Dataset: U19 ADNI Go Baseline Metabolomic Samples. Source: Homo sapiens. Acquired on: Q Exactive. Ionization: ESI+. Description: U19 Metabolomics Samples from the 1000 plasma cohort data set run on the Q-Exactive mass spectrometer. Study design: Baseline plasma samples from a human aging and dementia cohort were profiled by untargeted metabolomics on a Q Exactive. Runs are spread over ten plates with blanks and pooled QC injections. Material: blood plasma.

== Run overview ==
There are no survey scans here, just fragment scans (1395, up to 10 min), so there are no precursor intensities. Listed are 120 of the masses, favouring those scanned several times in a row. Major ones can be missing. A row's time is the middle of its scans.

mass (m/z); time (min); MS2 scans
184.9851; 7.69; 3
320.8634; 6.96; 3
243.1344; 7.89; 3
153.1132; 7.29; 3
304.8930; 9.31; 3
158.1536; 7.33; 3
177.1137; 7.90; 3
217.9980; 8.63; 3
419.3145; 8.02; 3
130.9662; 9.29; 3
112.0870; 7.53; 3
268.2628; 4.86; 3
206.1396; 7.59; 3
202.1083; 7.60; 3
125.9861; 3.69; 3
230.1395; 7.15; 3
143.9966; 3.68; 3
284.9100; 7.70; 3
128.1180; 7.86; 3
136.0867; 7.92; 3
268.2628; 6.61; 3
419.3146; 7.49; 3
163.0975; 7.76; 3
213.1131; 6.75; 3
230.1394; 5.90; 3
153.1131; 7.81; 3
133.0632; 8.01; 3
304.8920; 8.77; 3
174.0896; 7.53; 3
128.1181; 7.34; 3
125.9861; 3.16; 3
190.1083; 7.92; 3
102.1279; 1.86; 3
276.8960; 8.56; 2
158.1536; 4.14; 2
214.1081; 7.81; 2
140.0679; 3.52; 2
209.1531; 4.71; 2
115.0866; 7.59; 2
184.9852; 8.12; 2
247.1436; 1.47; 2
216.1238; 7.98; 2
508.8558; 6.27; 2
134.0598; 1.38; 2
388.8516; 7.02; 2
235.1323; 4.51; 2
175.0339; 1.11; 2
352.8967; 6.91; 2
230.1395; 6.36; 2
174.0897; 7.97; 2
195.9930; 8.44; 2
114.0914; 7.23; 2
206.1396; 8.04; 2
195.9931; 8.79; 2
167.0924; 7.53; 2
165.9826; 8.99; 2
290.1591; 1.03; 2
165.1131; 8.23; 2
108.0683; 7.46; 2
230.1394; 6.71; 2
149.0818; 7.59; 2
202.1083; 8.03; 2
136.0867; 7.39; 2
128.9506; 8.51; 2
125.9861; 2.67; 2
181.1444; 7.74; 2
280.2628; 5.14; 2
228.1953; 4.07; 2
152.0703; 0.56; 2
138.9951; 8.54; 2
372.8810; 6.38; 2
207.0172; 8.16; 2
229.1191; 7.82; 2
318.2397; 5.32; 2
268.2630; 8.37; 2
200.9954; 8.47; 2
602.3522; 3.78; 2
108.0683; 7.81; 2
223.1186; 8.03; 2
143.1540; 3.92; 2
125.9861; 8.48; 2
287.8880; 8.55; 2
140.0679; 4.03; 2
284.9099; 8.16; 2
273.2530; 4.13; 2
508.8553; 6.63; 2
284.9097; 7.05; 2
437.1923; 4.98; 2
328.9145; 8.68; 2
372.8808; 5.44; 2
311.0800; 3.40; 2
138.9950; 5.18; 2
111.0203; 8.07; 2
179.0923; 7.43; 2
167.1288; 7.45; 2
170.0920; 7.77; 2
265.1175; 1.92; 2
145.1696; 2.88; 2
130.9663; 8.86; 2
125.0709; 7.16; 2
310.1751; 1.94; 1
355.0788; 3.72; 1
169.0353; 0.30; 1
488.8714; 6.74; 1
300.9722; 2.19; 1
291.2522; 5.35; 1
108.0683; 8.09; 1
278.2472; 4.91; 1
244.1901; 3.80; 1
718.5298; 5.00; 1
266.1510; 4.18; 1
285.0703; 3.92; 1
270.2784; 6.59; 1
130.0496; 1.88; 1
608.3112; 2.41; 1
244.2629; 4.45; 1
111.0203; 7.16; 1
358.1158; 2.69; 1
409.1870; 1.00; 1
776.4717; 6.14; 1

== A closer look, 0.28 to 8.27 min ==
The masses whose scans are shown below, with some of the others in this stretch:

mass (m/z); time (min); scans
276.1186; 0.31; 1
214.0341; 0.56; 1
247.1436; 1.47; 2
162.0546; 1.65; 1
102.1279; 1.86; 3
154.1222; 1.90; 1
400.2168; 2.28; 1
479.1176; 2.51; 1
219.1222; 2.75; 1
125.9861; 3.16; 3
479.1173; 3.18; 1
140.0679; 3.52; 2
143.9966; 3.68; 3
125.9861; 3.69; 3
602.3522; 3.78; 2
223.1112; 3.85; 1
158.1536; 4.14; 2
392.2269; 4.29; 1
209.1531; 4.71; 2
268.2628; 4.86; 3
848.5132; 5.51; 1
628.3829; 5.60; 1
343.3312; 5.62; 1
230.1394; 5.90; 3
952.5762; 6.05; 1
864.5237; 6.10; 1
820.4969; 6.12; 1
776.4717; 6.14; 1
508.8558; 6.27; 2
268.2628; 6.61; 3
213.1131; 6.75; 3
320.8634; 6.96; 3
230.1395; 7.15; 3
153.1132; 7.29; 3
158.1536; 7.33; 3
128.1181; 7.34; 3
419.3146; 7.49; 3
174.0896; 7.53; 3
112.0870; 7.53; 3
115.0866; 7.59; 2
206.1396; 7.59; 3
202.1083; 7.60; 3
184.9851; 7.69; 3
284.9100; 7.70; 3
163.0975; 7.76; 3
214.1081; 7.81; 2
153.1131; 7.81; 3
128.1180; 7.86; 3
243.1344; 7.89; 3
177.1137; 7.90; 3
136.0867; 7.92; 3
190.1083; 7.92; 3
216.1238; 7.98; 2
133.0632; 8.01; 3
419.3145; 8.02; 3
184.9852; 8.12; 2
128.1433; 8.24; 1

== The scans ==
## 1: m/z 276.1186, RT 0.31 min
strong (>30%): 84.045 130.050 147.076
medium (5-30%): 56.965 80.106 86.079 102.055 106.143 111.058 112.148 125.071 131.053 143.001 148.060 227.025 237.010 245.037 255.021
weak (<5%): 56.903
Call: Best ion formula, uncertain: C10H18N3O6+. This scan alone may not settle the call.
Peak formulas, by exact mass: 148.060 C5H10NO4+ | 147.076 C5H11N2O3+ | 130.050 C5H8NO3+ | 125.071 C6H9N2O+ | 102.055 C4H8NO2+ | 84.045 C4H6NO+

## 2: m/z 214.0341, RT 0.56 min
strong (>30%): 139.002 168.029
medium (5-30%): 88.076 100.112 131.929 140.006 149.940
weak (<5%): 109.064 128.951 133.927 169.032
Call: [M+H]+ of C8H7NO6; best candidate, uncertain: 5-((carboxymethyl)-carbamoyl)furan-2-carboxylic acid, O=C(O)CNC(=O)c1ccc(C(=O)O)o1. Likely class: Carboxylic acids and derivatives.
Chance of each structure for C8H7NO6 [M+H]+: 0.67 5-((carboxymethyl)-carbamoyl)furan-2-carboxylic acid, O=C(O)CNC(=O)c1ccc(C(=O)O)o1 | 0.33 none of these
Peak formulas, by exact mass: 168.029 C7H6NO4+ (loss of CH2O2)

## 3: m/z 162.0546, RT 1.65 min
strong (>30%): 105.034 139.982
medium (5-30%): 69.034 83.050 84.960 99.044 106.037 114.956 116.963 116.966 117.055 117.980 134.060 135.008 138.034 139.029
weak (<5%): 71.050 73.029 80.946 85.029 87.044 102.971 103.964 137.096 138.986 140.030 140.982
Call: Ion formula C9H8NO2+; adduct and structure open. Much of the strong signal is not assigned to this ion.

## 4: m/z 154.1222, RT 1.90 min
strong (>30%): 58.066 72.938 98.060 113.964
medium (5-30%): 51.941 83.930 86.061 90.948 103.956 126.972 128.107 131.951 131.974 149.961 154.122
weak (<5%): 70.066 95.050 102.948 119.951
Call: Ion formula C9H16NO+; adduct and structure open. Much of the strong signal is not assigned to this ion.

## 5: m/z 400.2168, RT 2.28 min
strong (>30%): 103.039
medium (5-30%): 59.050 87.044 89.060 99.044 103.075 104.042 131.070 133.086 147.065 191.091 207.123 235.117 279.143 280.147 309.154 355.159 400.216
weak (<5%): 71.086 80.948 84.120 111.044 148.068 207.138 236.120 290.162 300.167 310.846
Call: Ion C16H34NO10+, likely [M+NH4]+ of C16H30O10; structure open. Likely class: Carboxylic acids and derivatives.
Chance of each structure for C16H30O10 [M+NH4]+: 0.14 COC(=O)CCOCCOCCOCCOCCOCCOCC(=O)O | 0.11 CCOC(=O)COCCOCCOCCOCCOCCOCC(=O)O (in silico) | 0.75 none of these
Peak formulas, by exact mass: 400.216 C16H34NO10+ precursor | 355.159 C14H27O10+ (loss of C2H7N) | 309.154 C13H25O8+ (loss of C3H9NO2) | 279.143 C12H23O7+ | 235.117 C10H19O6+ | 207.123 C9H19O5+ | 191.091 C8H15O5+ | 147.065 C6H11O4+ | 133.086 C6H13O3+ | 131.070 C6H11O3+ | 103.075 C5H11O2+ | 103.039 C4H7O3+ | 99.044 C5H7O2+ | 89.060 C4H9O2+ | 87.044 C4H7O2+ | 71.086 C5H11+ | 59.050 C3H7O+

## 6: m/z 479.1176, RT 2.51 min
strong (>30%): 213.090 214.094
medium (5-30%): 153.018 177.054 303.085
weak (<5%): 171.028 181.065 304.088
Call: Best ion formula, uncertain: C22H23O12+.
Peak formulas, by exact mass: 303.085 C16H15O6+ | 213.090 C14H13O2+ | 177.054 C10H9O3+ | 153.018 C7H5O4+

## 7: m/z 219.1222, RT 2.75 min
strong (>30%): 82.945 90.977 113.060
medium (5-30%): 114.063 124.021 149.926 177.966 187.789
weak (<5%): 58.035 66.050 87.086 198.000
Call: Ion formula C10H19O5+; adduct and structure open. This ion alone may not settle the call. Much of the strong signal is not assigned to this ion.

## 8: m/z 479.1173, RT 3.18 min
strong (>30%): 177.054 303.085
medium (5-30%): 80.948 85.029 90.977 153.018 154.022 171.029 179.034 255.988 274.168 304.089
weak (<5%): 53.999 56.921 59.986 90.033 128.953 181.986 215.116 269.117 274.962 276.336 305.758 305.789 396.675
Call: Mass differences fit C6H8O6 to 303.085. Fragments with one fitting formula: 171.029 C7H7O5+, 85.029 C4H5O2+. No formula scored well. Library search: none.

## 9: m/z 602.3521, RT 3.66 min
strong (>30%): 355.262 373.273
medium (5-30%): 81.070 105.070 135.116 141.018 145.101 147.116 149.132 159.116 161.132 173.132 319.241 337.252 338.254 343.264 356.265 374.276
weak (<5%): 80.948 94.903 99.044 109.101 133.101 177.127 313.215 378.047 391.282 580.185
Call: Ion formula C30H52NO11+; adduct and structure open.

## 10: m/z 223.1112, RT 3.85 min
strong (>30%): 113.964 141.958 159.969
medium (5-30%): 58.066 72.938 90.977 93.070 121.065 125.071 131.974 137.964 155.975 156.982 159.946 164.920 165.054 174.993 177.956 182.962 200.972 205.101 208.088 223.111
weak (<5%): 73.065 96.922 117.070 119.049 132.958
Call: Mass differences fit H2O to 205.101. Fragments with one fitting formula: 93.070 C7H9+. No formula scored well. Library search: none.

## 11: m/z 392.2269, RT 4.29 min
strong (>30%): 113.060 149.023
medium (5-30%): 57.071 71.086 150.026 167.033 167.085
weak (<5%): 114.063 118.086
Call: Likely C=C(C)C(=O)OCCOCCOCCOCCOCCOC(=O)C(=C)C (C18H30O8, [M+NH4]+).
Chance of each structure for C18H30O8 [M+NH4]+: 0.71 C=C(C)C(=O)OCCOCCOCCOCCOCCOC(=O)C(=C)C | 0.29 none of these
Peak formulas, by exact mass: 167.085 C13H11+ | 167.033 C8H7O4+ | 149.023 C8H5O3+ | 113.060 C6H9O2+ (*CCOC(=O)C(=C)C) | 71.086 C5H11+ | 57.071 C4H9+

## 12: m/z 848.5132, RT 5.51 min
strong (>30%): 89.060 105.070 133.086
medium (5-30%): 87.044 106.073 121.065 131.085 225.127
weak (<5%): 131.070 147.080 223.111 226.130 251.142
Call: Ion C46H74NO13+, likely [M+NH4]+ of C46H70O13; structure open.
Chance of each structure for C46H70O13 [M+NH4]+: 0.11 CC(OCCOCCOCCOCCOCCOCCOCCOCCOCCOCCOCCOCCOc1ccc(C(C)c2ccccc2)cc1)c1ccccc1 (in silico) | 0.89 none of these
Peak formulas, by exact mass: 225.127 C16H17O+ | 147.080 C10H11O+ | 131.085 C10H11+ | 121.065 C8H9O+ | 105.070 C8H9+ | 87.044 C4H7O2+

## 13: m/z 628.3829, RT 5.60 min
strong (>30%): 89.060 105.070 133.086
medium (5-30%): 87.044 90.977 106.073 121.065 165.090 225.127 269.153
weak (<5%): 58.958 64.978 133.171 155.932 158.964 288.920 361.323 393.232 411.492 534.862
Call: Formula candidates: C36H54NO8+ 0.63. Under C36H54NO8+: fragment formulas: 269.153 C18H21O2+, 225.127 C16H17O+, 165.090 C10H13O2+, 121.065 C8H9O+, 105.070 C8H9+, 87.044 C4H7O2+. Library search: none.

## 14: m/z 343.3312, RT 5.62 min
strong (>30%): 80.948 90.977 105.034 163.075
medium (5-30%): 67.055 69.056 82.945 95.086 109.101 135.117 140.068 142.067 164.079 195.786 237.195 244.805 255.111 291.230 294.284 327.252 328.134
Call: Fragments with one fitting formula: 135.117 C10H15+, 109.101 C8H13+. No formula scored well. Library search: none.

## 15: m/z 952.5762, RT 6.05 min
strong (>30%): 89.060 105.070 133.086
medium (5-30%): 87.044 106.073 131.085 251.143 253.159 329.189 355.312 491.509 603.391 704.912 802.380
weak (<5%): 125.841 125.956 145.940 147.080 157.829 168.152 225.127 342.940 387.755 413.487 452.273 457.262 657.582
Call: Fragments with one fitting formula: 133.086 C6H13O3+, 131.085 C10H11+, 105.070 C8H9+, 89.060 C4H9O2+, 87.044 C4H7O2+. Often a marker: 133.086 (polyethylene glycol unit), 89.060 (polyethylene glycol unit); isomers are possible. No formula scored well. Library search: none.

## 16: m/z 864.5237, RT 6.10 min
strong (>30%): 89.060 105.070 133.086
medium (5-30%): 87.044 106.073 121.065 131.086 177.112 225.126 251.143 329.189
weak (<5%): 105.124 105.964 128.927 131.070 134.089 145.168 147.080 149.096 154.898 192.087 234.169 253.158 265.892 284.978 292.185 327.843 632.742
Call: Fragments with one fitting formula: 133.086 C6H13O3+, 131.086 C10H11+, 121.065 C8H9O+, 105.070 C8H9+, 89.060 C4H9O2+, 87.044 C4H7O2+. Often a marker: 133.086 (polyethylene glycol unit), 89.060 (polyethylene glycol unit); isomers are possible. No formula scored well. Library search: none.

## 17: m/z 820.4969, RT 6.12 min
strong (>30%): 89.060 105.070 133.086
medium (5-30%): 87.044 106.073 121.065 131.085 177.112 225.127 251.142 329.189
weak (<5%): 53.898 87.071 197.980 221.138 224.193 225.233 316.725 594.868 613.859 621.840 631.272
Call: Fragments with one fitting formula: 133.086 C6H13O3+, 131.085 C10H11+, 121.065 C8H9O+, 105.070 C8H9+, 89.060 C4H9O2+, 87.044 C4H7O2+. Often a marker: 133.086 (polyethylene glycol unit), 89.060 (polyethylene glycol unit); isomers are possible. No formula scored well. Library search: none.

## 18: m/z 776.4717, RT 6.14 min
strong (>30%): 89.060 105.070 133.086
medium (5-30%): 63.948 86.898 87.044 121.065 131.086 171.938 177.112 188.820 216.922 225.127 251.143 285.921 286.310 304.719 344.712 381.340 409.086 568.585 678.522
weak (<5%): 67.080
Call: Fragments with one fitting formula: 133.086 C6H13O3+, 131.086 C10H11+, 121.065 C8H9O+, 105.070 C8H9+, 89.060 C4H9O2+, 87.044 C4H7O2+. Often a marker: 133.086 (polyethylene glycol unit), 89.060 (polyethylene glycol unit); isomers are possible. No formula scored well. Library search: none.

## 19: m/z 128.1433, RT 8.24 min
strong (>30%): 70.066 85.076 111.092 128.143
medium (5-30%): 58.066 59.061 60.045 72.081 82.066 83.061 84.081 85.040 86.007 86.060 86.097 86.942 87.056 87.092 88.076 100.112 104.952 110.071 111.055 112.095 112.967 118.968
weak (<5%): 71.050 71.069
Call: Ion C8H18N+, likely [M+H]+ of C8H17N; structure open. Much of the strong signal is not assigned to this ion.

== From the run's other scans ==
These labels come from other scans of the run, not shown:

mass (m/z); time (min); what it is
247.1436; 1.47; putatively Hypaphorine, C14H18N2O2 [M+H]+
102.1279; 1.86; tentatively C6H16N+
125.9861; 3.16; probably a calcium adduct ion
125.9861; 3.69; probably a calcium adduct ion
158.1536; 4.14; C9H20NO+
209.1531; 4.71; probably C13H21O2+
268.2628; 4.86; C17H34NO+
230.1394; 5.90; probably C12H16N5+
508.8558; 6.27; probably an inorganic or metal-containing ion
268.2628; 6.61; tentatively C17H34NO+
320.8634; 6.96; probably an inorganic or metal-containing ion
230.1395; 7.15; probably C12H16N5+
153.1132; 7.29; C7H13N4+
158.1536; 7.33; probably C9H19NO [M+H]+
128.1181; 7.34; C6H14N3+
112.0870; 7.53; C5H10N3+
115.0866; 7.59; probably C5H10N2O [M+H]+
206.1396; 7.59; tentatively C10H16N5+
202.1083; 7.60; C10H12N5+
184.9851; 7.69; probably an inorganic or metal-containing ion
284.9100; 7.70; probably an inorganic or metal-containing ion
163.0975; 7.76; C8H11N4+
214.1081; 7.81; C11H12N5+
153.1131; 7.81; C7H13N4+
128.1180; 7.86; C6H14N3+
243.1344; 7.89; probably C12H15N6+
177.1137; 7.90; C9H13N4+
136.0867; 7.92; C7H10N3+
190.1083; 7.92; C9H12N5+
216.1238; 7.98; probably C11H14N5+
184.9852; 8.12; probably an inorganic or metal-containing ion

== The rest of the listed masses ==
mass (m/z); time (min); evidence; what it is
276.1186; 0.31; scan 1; tentatively C10H18N3O6+
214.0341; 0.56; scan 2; tentatively 5-((carboxymethyl)-carbamoyl)furan-2-carboxylic acid, C8H7NO6 [M+H]+
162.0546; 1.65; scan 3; probably C9H8NO2+ (the spectrum may be mixed)
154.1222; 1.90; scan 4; probably C9H16NO+ (the spectrum may be mixed)
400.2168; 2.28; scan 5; probably C16H30O10 [M+NH4]+
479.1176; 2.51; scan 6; tentatively C22H23O12+
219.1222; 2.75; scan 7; probably C10H19O5+ (the spectrum may be mixed)
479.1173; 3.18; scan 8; unassigned
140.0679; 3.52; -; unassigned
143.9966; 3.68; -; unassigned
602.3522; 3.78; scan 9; probably C30H52NO11+
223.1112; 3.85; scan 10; unassigned
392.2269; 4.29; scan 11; likely C=C(C)C(=O)OCCOCCOCCOCCOCCOC(=O)C(=C)C, C18H30O8 [M+NH4]+, usually a lab contaminant
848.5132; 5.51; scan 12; probably C46H70O13 [M+NH4]+
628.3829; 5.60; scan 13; unassigned
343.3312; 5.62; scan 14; unassigned
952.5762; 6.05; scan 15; unassigned
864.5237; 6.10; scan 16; unassigned
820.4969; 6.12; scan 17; unassigned
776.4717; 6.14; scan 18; unassigned
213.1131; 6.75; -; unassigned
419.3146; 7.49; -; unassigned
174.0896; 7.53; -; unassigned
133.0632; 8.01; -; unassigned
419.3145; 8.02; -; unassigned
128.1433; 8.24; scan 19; probably C8H17N [M+H]+ (the spectrum may be mixed)